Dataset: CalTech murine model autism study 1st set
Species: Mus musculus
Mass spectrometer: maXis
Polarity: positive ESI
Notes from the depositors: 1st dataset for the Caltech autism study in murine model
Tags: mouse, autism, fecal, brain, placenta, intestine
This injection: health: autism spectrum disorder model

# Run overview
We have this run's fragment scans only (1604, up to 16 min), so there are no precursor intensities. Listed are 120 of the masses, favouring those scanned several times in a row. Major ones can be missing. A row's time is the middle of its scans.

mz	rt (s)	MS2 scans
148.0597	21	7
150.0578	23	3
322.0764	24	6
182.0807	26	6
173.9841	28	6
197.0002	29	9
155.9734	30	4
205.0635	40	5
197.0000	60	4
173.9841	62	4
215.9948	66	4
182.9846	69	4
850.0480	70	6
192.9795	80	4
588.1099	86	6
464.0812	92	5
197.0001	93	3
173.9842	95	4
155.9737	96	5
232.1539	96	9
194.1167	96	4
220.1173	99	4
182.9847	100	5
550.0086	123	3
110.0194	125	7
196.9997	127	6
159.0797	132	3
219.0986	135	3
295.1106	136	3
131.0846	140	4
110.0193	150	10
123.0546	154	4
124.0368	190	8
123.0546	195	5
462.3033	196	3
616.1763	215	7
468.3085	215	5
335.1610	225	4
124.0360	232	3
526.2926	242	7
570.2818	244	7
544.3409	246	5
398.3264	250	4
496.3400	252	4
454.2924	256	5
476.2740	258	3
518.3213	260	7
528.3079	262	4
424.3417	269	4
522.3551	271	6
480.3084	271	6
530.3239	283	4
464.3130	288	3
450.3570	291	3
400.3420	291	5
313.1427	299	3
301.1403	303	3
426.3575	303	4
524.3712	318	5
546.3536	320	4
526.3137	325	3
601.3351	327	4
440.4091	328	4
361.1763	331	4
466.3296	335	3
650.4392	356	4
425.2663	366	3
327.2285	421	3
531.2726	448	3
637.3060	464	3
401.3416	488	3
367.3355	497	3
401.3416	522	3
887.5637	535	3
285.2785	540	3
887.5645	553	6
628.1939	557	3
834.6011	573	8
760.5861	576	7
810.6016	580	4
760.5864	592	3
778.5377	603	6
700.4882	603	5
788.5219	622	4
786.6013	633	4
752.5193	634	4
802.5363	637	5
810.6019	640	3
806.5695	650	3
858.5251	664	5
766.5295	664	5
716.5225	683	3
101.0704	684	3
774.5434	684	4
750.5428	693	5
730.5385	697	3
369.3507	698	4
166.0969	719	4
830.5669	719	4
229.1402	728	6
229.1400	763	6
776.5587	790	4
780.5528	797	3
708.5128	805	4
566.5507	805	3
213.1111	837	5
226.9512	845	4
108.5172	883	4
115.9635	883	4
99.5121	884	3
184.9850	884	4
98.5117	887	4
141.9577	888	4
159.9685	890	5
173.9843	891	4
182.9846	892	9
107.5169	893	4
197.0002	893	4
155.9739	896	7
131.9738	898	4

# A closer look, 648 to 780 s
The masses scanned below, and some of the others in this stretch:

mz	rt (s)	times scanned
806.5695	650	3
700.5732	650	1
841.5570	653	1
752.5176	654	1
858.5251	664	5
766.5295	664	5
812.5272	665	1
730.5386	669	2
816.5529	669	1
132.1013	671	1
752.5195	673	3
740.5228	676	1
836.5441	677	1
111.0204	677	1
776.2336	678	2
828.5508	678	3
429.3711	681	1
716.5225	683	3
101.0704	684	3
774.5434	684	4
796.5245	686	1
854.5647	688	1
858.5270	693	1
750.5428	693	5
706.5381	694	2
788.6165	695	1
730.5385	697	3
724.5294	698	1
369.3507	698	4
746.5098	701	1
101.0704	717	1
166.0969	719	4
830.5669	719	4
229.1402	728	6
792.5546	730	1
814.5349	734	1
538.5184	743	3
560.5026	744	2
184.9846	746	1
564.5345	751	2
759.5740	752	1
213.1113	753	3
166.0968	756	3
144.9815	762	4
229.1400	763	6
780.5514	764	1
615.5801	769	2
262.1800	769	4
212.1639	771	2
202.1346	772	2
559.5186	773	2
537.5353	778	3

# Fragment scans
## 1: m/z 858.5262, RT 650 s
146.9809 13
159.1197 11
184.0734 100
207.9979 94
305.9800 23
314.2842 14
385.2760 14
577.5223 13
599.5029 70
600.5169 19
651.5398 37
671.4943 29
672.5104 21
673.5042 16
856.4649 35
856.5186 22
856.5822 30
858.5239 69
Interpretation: Ion formula C46H78NNaO10P+; adduct and structure open. Estimated probability 0.93. Class: Glycerophospholipids. Another ion of the same compound would help confirm this.

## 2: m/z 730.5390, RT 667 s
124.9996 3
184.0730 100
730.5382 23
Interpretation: Ion C40H77NO8P+, likely [M+H]+ of C40H76NO8P; structure open. Estimated probability 0.94. Class: Glycerophospholipids.

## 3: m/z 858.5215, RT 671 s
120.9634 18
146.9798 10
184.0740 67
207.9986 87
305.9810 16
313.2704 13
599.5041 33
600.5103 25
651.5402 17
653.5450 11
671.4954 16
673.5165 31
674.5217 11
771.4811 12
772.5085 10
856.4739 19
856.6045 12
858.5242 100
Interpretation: Tentatively the lipid PS 40:6 (C46H78NO10P, [M+Na]+). This scan alone may not settle the call. Estimated probability 0.69.

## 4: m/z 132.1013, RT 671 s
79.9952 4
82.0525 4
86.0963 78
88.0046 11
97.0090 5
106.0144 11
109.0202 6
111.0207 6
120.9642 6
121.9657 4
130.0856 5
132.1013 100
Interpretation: Ion C6H14NO2+, likely [M+H]+ of C6H13NO2; structure open. Estimated probability 0.95. Class: Carboxylic acids and derivatives.
Chance of each structure for C6H13NO2 [M+H]+:
Leucine, CC(C)CC(N)C(=O)O 46%
Isoleucine, CCC(C)C(N)C(=O)O 4%
something else 50%

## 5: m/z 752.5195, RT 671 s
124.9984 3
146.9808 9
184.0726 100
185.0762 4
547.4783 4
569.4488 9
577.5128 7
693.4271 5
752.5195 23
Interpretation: Comes out with scan 2, and the two masses fit one molecule, C40H76NO8P, as [M+H]+ there and [M+Na]+ here. That would make the ion C40H76NNaO8P+.

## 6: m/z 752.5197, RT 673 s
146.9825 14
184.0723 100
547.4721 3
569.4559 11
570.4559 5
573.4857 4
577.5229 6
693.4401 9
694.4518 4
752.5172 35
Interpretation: Comes out with scan 2, and together they fit one molecule, C40H76NO8P, as [M+H]+ there and [M+Na]+ here. The ion is then C40H76NNaO8P+.

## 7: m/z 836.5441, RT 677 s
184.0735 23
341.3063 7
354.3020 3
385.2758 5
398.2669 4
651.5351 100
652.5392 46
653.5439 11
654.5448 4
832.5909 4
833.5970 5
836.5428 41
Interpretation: Lipid: PS 40:6 (C46H78NO10P, [M+H]+). Sum composition; the individual chains are not resolved.

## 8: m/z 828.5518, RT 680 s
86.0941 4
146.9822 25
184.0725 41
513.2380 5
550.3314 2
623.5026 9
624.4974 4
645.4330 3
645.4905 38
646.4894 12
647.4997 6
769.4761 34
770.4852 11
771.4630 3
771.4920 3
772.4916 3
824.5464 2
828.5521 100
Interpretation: Assigned product ions: 769.4761 C43H71NaO8P+, 646.4894 C37H70NNaO4P+, 624.4974 C40H66NO4+, 623.5026 C41H67O4+. Ion formula C46H80NNaO8P+; adduct and structure open. Estimated probability 0.98. Class: Glycerophospholipids.

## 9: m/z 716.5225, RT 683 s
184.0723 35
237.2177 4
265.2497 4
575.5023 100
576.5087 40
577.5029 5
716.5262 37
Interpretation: Fragments: 576.5087 C33H71NO4P+, 575.5023 C37H67O4+, 184.0723 C5H15NO4P+. Ion formula C39H75NO8P+; adduct and structure open. Estimated probability 1.00. Class: Glycerophospholipids.

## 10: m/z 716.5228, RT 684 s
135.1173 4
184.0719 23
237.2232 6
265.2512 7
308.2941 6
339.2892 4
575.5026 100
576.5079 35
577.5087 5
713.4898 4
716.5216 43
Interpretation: Assigned ions: 575.5026 C37H67O4+, 308.2941 C20H38NO+, 265.2512 C18H33O+, 184.0719 C5H15NO4P+. Ion formula C39H75NO8P+; adduct and structure open. Estimated probability 1.00. Class: Glycerophospholipids.

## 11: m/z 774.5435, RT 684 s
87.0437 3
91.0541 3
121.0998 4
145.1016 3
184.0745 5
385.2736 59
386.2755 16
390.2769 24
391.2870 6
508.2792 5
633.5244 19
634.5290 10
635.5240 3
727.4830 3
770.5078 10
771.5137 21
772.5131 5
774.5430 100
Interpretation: Ion formula C45H77NO7P+; adduct and structure open. Estimated probability 0.97. Class: Glycerophospholipids.

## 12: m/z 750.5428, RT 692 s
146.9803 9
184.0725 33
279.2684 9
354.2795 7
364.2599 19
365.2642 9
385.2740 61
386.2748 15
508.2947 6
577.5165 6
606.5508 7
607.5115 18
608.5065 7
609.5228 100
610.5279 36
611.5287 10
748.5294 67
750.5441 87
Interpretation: Peaks explained: 609.5228 C41H69O3+, 577.5165 C37H69O4+, 364.2599 C18H39NO4P+, 279.2684 C19H35O+, 184.0725 C5H15NO4P+. Ion formula C43H77NO7P+; adduct and structure open. Estimated probability 0.93. Class: Glycerophospholipids.

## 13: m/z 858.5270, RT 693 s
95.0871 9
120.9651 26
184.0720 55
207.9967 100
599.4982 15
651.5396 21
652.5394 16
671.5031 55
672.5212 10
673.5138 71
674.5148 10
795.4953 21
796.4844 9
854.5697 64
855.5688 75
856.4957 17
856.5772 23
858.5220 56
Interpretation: Tentative composition C46H78NNaO10P+. Another ion of the same compound would help confirm this.

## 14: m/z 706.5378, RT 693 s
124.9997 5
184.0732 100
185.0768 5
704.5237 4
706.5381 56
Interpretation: Peaks explained: 184.0732 C5H15NO4P+, 124.9997 C2H6O4P+. phosphatidylcholine; PC 30:0; C38H76NO8P; [M+H]+.

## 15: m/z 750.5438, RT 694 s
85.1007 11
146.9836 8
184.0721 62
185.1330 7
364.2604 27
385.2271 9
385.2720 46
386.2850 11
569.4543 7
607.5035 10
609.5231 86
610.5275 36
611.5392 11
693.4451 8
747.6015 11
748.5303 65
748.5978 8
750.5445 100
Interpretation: Assigned product ions: 609.5231 C41H69O3+, 385.2720 C25H37O3+, 184.0721 C5H15NO4P+. Ion formula C43H77NO7P+; adduct and structure open. Estimated probability 0.93. Class: Glycerophospholipids.

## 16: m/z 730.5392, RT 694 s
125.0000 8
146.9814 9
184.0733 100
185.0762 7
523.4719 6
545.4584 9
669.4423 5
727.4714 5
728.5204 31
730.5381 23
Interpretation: Assigned product ions: 184.0733 C5H15NO4P+, 125.0000 C2H6O4P+. Ion C40H77NO8P+, likely [M+H]+ of C40H76NO8P; structure open. Estimated probability 0.94.

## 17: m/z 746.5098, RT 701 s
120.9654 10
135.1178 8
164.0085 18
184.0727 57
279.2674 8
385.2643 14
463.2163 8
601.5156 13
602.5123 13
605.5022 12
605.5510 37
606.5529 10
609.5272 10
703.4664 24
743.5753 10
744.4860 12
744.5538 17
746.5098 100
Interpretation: Tentative composition C43H73NO7P+. This scan alone may not settle the call. Estimated probability 0.73.

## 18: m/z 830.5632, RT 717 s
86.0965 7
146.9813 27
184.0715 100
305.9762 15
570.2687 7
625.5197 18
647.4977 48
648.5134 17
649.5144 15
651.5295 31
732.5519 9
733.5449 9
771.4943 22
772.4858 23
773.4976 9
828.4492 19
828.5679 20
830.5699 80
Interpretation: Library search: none. Formula: undetermined. Fragments with one fitting formula: 86.0965 C5H12N+.

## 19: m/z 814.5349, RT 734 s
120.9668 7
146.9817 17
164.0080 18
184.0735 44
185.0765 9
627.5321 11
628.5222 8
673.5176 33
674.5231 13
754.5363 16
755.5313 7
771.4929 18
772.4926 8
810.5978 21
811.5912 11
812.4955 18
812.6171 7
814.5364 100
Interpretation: Assigned ions: 771.4929 C43H73NaO8P+, 164.0080 C2H8NNaO4P+, 146.9817 C2H5NaO4P+. Tentative composition C45H78NNaO8P+. Estimated probability 0.60. Class: Glycerophospholipids.

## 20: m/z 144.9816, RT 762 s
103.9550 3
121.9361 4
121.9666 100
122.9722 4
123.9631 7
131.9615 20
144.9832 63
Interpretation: Reads as inorganic or metal-containing ion. Estimated probability 0.80.

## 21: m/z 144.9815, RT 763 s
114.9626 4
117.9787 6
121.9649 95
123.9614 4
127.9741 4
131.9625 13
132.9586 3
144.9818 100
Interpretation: Reads as inorganic or metal-containing ion. Estimated probability 0.80.

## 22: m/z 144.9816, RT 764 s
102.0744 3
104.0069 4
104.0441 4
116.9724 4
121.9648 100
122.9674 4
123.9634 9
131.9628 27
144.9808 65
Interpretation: Reads as inorganic or metal-containing ion. Estimated probability 0.80.

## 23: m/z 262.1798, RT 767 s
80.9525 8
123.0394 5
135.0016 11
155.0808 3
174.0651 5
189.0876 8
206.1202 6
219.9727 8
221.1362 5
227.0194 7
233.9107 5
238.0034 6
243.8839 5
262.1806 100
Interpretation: Tentative composition C16H24NO2+. This scan alone may not settle the call.

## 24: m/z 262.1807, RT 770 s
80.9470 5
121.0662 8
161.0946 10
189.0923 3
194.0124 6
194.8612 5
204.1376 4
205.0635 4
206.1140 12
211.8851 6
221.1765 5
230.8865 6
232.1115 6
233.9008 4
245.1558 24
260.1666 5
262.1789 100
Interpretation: Tentative composition C16H24NO2+. This scan alone may not settle the call.

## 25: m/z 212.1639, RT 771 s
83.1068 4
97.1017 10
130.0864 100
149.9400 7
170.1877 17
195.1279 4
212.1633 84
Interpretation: Ion C12H22NO2+, likely [M+H]+ of C12H21NO2; structure open. This scan alone may not settle the call. Estimated probability 0.81.
Chance of each structure for C12H21NO2 [M+H]+:
cyclohexyl piperidine-2-carboxylate, O=C(OC1CCCCC1)C1CCCCN1 17%
1-cyclohexylpiperidine-2-carboxylic acid, O=C(O)C1CCCCN1C1CCCCC1 7%
something else 76%

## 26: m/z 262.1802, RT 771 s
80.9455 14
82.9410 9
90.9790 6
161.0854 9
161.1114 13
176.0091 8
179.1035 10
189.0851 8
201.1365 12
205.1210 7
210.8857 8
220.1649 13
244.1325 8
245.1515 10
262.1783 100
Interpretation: Fragments: 245.1515 C16H21O2+, 205.1210 C13H17O2+. Tentative composition C16H24NO2+.

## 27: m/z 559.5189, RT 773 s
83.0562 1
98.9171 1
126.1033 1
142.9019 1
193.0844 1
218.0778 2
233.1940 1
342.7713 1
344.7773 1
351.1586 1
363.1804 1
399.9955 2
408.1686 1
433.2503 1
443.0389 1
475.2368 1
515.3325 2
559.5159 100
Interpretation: Tentative composition C34H68N2NaO2+. Another ion of the same compound would help confirm this.

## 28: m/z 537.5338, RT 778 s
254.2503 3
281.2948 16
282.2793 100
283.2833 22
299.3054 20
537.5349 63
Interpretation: Assigned ions: 299.3054 C18H39N2O+, 282.2793 C18H36NO+, 281.2948 C18H37N2+. [M+H]+ of C34H68N2O2; a weak lead is N-[2-(hexadecanoylamino)ethyl]hexadecanamide, CCCCCCCCCCCCCCCC(=O)NCCNC(=O)CCCCCCCCCCCCCCC or something close to it. Estimated probability 0.68. Class: Fatty Acyls.

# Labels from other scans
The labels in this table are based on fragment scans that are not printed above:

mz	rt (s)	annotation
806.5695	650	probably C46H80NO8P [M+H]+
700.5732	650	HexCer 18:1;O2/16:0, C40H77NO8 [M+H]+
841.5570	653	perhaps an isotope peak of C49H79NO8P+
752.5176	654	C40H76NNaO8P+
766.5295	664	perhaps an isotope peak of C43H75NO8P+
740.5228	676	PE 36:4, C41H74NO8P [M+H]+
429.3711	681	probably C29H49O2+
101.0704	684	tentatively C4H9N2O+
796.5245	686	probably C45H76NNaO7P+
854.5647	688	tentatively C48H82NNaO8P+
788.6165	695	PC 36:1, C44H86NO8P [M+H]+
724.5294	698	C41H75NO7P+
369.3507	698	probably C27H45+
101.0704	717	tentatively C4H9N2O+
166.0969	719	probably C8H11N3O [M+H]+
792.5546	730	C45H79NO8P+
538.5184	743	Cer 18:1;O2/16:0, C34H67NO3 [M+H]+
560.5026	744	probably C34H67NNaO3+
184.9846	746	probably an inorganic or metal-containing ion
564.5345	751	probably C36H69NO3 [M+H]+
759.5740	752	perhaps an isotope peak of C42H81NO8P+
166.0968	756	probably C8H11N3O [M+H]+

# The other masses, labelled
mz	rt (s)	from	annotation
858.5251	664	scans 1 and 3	tentatively PS 40:6, C46H78NO10P [M+Na]+
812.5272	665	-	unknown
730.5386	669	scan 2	probably C40H76NO8P [M+H]+
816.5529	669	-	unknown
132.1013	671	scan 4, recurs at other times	probably C6H13NO2 [M+H]+ (perhaps background, or a peak's tail)
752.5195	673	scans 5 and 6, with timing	probably [M+Na]+ of the molecule that gives 730.5386 (C40H76NO8P)
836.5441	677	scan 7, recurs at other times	PS 40:6, C46H78NO10P [M+H]+ (perhaps background, or a peak's tail)
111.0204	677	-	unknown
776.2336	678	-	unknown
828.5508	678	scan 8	C46H80NNaO8P+
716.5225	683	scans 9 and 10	C39H75NO8P+
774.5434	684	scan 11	C45H77NO7P+
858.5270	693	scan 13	tentatively C46H78NNaO10P+
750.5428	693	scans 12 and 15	C43H77NO7P+
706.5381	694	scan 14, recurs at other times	PC 30:0, C38H76NO8P [M+H]+ (perhaps background, or a peak's tail)
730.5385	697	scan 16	probably C40H76NO8P [M+H]+
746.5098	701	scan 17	tentatively C43H73NO7P+
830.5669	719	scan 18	unknown
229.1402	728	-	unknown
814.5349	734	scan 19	tentatively C45H78NNaO8P+
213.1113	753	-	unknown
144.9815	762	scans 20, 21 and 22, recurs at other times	probably an inorganic or metal-containing ion (perhaps background, or a peak's tail)
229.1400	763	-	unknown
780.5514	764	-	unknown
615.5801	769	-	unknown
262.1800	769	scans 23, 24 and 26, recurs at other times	tentatively C16H24NO2+ (perhaps background, or a peak's tail)
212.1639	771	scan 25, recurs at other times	probably C12H21NO2 [M+H]+ (perhaps background, or a peak's tail)
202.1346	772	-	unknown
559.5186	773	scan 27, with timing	probably [M+Na]+ of the molecule that gives 537.5353 (tentatively N-[2-(hexadecanoylamino)ethyl]hexadecanamide or an isomer), usually a lab contaminant
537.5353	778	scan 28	tentatively N-[2-(hexadecanoylamino)ethyl]hexadecanamide or an isomer, C34H68N2O2 [M+H]+, usually a lab contaminant

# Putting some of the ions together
- At 669 s, 2 masses probably come from one molecule, C40H76NO8P: 730.5386 [M+H]+ and 752.5195 [M+Na]+.
- At 778 s, 2 masses probably come from one molecule, tentatively N-[2-(hexadecanoylamino)ethyl]hexadecanamide or an isomer (C34H68N2O2), usually a lab contaminant: 537.5353 [M+H]+ and 559.5186 [M+Na]+.